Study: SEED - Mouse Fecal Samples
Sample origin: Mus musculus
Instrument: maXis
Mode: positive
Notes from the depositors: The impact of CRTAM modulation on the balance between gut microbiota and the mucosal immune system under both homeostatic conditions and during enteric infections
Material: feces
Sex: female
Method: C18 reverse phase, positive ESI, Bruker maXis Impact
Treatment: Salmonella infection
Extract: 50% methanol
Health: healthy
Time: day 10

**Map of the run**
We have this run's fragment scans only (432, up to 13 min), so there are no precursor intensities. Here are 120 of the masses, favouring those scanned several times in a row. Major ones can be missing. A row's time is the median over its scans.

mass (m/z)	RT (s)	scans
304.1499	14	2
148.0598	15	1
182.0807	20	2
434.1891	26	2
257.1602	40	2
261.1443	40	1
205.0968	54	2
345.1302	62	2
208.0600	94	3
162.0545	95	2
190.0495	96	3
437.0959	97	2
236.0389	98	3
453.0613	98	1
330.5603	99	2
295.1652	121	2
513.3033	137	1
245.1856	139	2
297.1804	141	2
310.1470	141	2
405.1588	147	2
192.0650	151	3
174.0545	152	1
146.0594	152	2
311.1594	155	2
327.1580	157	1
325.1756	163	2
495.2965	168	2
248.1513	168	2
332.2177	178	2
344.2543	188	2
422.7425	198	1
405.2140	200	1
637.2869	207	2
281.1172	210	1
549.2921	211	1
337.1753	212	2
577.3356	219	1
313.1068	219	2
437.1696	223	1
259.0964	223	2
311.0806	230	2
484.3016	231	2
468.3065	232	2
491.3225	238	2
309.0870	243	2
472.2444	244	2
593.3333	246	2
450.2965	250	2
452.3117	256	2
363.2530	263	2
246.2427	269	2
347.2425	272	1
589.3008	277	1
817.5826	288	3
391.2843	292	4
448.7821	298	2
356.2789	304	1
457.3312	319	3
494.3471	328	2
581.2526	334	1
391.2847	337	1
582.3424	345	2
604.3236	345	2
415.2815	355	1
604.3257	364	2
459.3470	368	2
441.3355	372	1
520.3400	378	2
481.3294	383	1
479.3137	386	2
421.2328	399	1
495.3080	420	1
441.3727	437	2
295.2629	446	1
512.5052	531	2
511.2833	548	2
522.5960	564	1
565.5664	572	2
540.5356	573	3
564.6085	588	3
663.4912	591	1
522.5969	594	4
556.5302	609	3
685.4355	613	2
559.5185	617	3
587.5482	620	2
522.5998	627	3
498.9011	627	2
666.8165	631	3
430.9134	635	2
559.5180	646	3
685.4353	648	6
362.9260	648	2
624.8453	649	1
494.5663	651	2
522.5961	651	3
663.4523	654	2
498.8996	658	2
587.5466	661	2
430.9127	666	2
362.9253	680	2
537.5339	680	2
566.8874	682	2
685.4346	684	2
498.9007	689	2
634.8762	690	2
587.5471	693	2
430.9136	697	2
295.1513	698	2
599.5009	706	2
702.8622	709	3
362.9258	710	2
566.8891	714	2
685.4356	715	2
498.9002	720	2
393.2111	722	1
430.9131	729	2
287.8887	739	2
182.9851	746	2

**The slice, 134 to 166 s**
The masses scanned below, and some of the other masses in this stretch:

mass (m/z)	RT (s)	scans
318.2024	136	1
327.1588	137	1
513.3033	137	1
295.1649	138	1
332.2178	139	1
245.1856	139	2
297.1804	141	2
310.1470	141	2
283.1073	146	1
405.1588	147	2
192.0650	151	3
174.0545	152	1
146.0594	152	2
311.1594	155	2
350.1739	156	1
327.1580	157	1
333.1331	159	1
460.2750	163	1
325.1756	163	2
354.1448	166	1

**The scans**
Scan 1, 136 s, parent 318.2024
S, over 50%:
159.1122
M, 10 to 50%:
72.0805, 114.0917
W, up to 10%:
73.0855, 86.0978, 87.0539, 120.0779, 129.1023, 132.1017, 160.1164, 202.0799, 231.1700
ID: C14H28N3O5+; most likely C14H27N3O5 as [M+H]+. No structure assigned.
Peaks:
m/z 72.0805 C4H10N+
m/z 114.0917 C6H12NO+
m/z 129.1023 C6H13N2O+ (loss of C8H15NO4)
m/z 159.1122 C7H15N2O2+ (loss of C7H13NO3)
m/z 231.1700 C11H23N2O3+ (loss of C3H5NO2)
Possible structures for C14H27N3O5 [M+H]+ (probability):
Ser-Val-Leu, CC(C)CC(NC(=O)C(NC(=O)C(N)CO)C(C)C)C(=O)O 0.14
Ser-Val-Ile, CCC(C)C(NC(=O)C(NC(=O)C(N)CO)C(C)C)C(=O)O 0.07
none of these 0.79

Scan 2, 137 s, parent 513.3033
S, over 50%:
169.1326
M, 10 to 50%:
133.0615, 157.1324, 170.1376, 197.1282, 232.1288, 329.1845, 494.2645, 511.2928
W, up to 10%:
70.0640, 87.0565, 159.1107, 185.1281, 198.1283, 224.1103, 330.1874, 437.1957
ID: C23H41N6O7+; most likely C23H40N6O7 as [M+H]+. No structure assigned.
Peaks:
m/z 70.0640 C4H8N+
m/z 157.1324 C8H17N2O+
m/z 169.1326 C9H17N2O+
m/z 185.1281 C9H17N2O2+
m/z 197.1282 C10H17N2O2+
m/z 232.1288 C9H18N3O4+
Possible structures for C23H40N6O7 [M+H]+ (probability):
CCC(C)C(NC(=O)C(C)N)C(=O)N1CCCC1C(=O)NC(C(=O)NC(CC(N)=O)C(=O)O)C(C)C (in silico) 0.08
CC(C)CC(NC(=O)C(C)N)C(=O)N1CCCC1C(=O)NC(C(=O)NC(CC(N)=O)C(=O)O)C(C)C (in silico) 0.04
none of these 0.88

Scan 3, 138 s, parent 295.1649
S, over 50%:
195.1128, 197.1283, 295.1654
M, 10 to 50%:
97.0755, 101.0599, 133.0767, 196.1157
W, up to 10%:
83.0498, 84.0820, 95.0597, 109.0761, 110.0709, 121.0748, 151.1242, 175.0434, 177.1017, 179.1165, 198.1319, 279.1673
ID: The ion is C15H23N2O4+.
Peaks:
m/z 83.0498 C5H7O+
m/z 95.0597 C5H7N2+
m/z 97.0755 C5H9N2+ (loss of C10H14O4)
m/z 101.0599 C5H9O2+ (loss of C10H14N2O2)
m/z 177.1017 C10H13N2O+ (loss of C5H10O3)
m/z 179.1165 C10H15N2O+ (loss of C5H8O3)
m/z 195.1128 C10H15N2O2+ (loss of C5H8O2)
m/z 197.1283 C10H17N2O2+ (loss of C5H6O2)
m/z 295.1654 C15H23N2O4+ (precursor)

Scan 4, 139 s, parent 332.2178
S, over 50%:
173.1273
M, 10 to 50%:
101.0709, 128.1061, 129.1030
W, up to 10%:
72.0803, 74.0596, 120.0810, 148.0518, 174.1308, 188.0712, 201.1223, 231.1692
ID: C15H30N3O5+; most likely C15H29N3O5 as [M+H]+. No structure assigned.
Peaks:
m/z 72.0803 C4H10N+
m/z 74.0596 C3H8NO+
m/z 101.0709 C4H9N2O+
m/z 120.0810 C8H10N+
m/z 128.1061 C7H14NO+
m/z 173.1273 C8H17N2O2+ (loss of C7H13NO3)
Possible structures for C15H29N3O5 [M+H]+ (probability):
Thr-Val-Ile, CCC(C)C(NC(=O)C(NC(=O)C(N)C(C)O)C(C)C)C(=O)O 0.19
Thr-Val-Leu, CC(C)CC(NC(=O)C(NC(=O)C(N)C(C)O)C(C)C)C(=O)O 0.17
none of these 0.64

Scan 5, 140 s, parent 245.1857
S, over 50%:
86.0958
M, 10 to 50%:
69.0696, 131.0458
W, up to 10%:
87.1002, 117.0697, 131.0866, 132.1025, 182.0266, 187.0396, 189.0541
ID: C12H25N2O3+; most likely C12H24N2O3 as [M+H]+. No structure assigned.
Peaks:
m/z 69.0696 C5H9+ (loss of C7H16N2O3)
m/z 86.0958 C5H12N+ (loss of C7H13NO3)

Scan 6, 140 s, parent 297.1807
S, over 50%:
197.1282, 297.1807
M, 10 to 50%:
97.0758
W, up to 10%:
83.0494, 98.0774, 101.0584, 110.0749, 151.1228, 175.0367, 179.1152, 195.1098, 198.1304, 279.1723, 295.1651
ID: The ion is C15H25N2O4+.
Peaks:
m/z 97.0758 C5H9N2+
m/z 101.0584 C5H9O2+ (loss of C10H16N2O2)
m/z 151.1228 C9H15N2+ (loss of C6H10O4)
m/z 197.1282 C10H17N2O2+ (loss of C5H8O2)
m/z 297.1807 C15H25N2O4+ (precursor)

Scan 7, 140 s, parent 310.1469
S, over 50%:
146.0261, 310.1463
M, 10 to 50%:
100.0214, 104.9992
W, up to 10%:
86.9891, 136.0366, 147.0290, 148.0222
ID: Candidate ion formulas, none certain: C16H24NO3S+ 0.63. If right, neutral C16H23NO3S, [M+H]+. If C16H24NO3S+: peaks explained: 146.0261 C5H8NO2S+, 104.9992 C3H5O2S+, 100.0214 C4H6NS+. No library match.

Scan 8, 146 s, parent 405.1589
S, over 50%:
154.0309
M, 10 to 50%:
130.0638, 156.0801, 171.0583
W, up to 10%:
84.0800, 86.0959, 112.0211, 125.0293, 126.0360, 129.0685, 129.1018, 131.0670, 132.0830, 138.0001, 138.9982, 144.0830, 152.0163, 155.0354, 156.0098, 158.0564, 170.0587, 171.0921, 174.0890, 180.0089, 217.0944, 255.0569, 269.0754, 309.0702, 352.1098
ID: Fragments with one fitting formula: 156.0801 C11H10N+, 130.0638 C9H8N+. No confident formula. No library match.

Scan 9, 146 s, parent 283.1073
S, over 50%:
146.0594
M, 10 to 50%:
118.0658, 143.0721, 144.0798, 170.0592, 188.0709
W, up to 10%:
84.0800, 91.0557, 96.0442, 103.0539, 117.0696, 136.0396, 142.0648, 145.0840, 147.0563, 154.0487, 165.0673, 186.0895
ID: The ion is C16H15N2O3+.
Peaks:
m/z 96.0442 C5H6NO+ (loss of C11H9NO2)
m/z 142.0648 C10H8N+ (loss of C6H7NO3)
m/z 143.0721 C10H9N+•
m/z 144.0798 C10H10N+ (loss of C6H5NO3)
m/z 146.0594 C9H8NO+ (loss of C7H7NO2)
m/z 154.0487 C7H8NO3+ (loss of C9H7N)
m/z 170.0592 C11H8NO+ (loss of C5H7NO2)
m/z 188.0709 C11H10NO2+ (loss of C5H5NO)
Possible structures for C16H15N2O3 [M]+ (probability):
O=C(O)C(Cc1c[nH]c2ccccc12)[n+]1cccc(O)c1 (in silico) 0.23
none of these 0.77

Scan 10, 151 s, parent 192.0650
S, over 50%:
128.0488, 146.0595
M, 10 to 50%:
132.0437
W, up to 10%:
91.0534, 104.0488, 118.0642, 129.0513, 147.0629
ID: [M+H]+ of (2-oxo-2,3-dihydro-1H-indol-3-yl)acetic acid (C10H9NO3); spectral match. O=C(O)CC1C(O)=Nc2ccccc21.
Peaks:
m/z 91.0534 C7H7+ benzyl/tropylium
m/z 104.0488 C7H6N+ (loss of C3H4O3)
m/z 118.0642 C8H8N+ (loss of C2H2O3)
m/z 128.0488 C9H6N+ (loss of CH2O2 + H2O)
m/z 132.0437 C8H6NO+ (piece *C1C(O)=Nc2ccccc21)
m/z 146.0595 C9H8NO+ (loss of CH2O2)

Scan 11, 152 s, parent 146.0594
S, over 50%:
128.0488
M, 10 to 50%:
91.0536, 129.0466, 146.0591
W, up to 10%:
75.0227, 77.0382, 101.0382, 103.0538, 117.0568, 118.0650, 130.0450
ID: The ion is C9H8NO+. May be an in-source fragment.
Peaks:
m/z 77.0382 C6H5+ (loss of C3H3NO)
m/z 91.0536 C7H7+ (loss of C2HNO)
m/z 101.0382 C8H5+ (loss of CH3NO)
m/z 118.0650 C8H8N+ (loss of CO)
m/z 128.0488 C9H6N+ (loss of H2O)
m/z 146.0591 C9H8NO+ (precursor)

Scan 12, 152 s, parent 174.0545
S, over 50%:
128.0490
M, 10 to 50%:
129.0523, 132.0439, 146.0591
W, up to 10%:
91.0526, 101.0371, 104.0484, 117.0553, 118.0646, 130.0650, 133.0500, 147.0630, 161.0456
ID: Appears at about the same time as scan 10, and together they fit one molecule, C10H9NO3, as [M+H]+ there and [M+H-H2O]+ here. The ion is then C10H8NO2+.
Peaks:
m/z 104.0484 C7H6N+ (loss of C3H2O2)
m/z 118.0646 C8H8N+ (loss of C2O2)
m/z 128.0490 C9H6N+ (loss of CH2O2)
m/z 132.0439 C8H6NO+ (loss of C2H2O)
m/z 146.0591 C9H8NO+ (loss of CO)

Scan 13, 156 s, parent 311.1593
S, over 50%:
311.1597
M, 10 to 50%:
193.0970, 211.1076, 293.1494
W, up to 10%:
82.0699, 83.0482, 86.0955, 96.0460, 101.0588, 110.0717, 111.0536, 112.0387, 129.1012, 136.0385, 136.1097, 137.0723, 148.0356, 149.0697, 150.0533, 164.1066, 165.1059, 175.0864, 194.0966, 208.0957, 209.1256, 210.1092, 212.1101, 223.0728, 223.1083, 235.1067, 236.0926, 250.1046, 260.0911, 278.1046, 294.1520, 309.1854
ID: Candidate ion formulas, none certain: C15H23N2O5+ 0.89. If right, neutral C15H22N2O5, [M+H]+. If C15H23N2O5+: assigned product ions: 293.1494 C15H21N2O4+, 235.1067 C12H15N2O3+, 211.1076 C10H15N2O3+, 208.0957 C11H14NO3+, 194.0966 C14H12N+, 193.0970 C10H13N2O2+, 175.0864 C10H11N2O+, 164.1066 C10H14NO+, 149.0697 C8H9N2O+, 136.0385 C7H6NO2+, 129.1012 C6H13N2O+, 112.0387 C5H6NO2+, 101.0588 C5H9O2+, 86.0955 C5H12N+. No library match.

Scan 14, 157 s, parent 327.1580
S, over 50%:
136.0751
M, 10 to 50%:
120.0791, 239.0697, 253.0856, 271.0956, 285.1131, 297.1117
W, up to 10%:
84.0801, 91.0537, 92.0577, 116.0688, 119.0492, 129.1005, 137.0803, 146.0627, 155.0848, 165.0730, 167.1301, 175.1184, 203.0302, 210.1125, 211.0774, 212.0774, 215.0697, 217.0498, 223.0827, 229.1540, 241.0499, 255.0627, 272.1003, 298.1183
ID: Neutral losses: C4H8 to 271.0956. Fragments with one fitting formula: 155.0848 C12H11+, 136.0751 C8H10NO+, 91.0537 C7H7+. Candidate ion formulas, none certain: C12H27N2O6S+ 0.35. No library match.

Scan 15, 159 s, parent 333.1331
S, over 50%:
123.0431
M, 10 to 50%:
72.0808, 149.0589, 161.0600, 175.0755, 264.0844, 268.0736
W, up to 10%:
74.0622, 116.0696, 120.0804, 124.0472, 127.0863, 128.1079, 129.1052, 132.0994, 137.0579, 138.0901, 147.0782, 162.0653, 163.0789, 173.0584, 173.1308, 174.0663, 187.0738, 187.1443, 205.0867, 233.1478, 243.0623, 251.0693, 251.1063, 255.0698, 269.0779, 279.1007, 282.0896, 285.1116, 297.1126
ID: Fragments with one fitting formula: 127.0863 C6H11N2O+, 120.0804 C8H10N+, 116.0696 C5H10NO2+, 72.0808 C4H10N+. No confident formula. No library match.

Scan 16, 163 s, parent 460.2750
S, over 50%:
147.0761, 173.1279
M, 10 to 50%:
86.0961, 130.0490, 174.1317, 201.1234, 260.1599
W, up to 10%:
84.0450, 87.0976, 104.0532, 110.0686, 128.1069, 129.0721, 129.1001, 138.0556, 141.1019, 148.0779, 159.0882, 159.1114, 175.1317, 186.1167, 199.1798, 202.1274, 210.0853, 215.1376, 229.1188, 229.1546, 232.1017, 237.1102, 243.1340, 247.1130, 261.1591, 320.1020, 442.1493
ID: C20H38N5O7+; most likely C20H37N5O7 as [M+H]+. No structure assigned.
Peaks:
m/z 86.0961 C5H12N+
m/z 130.0490 C5H8NO3+
m/z 147.0761 C5H11N2O3+
m/z 173.1279 C8H17N2O2+
m/z 201.1234 C9H17N2O3+
m/z 215.1376 C10H19N2O3+
m/z 243.1340 C11H19N2O4+
m/z 260.1599 C11H22N3O4+

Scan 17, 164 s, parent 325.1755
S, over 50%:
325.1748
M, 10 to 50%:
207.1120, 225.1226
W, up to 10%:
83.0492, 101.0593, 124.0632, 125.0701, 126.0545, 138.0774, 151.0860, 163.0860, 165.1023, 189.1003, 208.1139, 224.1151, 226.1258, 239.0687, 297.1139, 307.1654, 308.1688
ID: Best ion formula, uncertain: C16H25N2O5+. This spectrum alone may not be enough to confirm it.
Peaks:
m/z 83.0492 C5H7O+
m/z 101.0593 C5H9O2+
m/z 125.0701 C6H9N2O+
m/z 126.0545 C6H8NO2+ (loss of C10H17NO3)
m/z 151.0860 C8H11N2O+ (loss of C8H14O4)
m/z 163.0860 C9H11N2O+ (loss of C7H14O4)
m/z 207.1120 C11H15N2O2+ (loss of C5H10O3)
m/z 225.1226 C11H17N2O3+ (loss of C5H8O2)
m/z 307.1654 C16H23N2O4+ (loss of H2O)
m/z 325.1748 C16H25N2O5+ (precursor)

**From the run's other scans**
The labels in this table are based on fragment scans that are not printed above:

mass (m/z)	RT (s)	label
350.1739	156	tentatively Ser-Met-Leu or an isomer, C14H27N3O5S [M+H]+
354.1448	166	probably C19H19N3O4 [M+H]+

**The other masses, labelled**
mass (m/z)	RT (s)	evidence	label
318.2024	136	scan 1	probably C14H27N3O5 [M+H]+
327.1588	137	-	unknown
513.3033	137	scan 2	probably C23H40N6O7 [M+H]+
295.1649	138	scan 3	C15H23N2O4+
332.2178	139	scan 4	probably C15H29N3O5 [M+H]+
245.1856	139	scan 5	probably C12H24N2O3 [M+H]+
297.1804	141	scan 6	C15H25N2O4+
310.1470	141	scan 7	unknown
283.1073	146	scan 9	C16H15N2O3+
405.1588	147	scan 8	unknown
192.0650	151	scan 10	putatively (2-oxo-2,3-dihydro-1H-indol-3-yl)acetic acid, C10H9NO3 [M+H]+
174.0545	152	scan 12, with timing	probably [M+H-H2O]+ of the molecule that gives 192.0650 (putatively (2-oxo-2,3-dihydro-1H-indol-3-yl)acetic acid)
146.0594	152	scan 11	C9H8NO+
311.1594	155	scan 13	unknown
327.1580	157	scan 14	unknown
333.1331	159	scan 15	unknown
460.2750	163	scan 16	probably C20H37N5O7 [M+H]+
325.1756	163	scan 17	tentatively C16H25N2O5+

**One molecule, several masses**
- At 151 s, 2 masses probably come from one molecule, putatively (2-oxo-2,3-dihydro-1H-indol-3-yl)acetic acid (C10H9NO3): 192.0650 [M+H]+ and 174.0545 [M+H-H2O]+.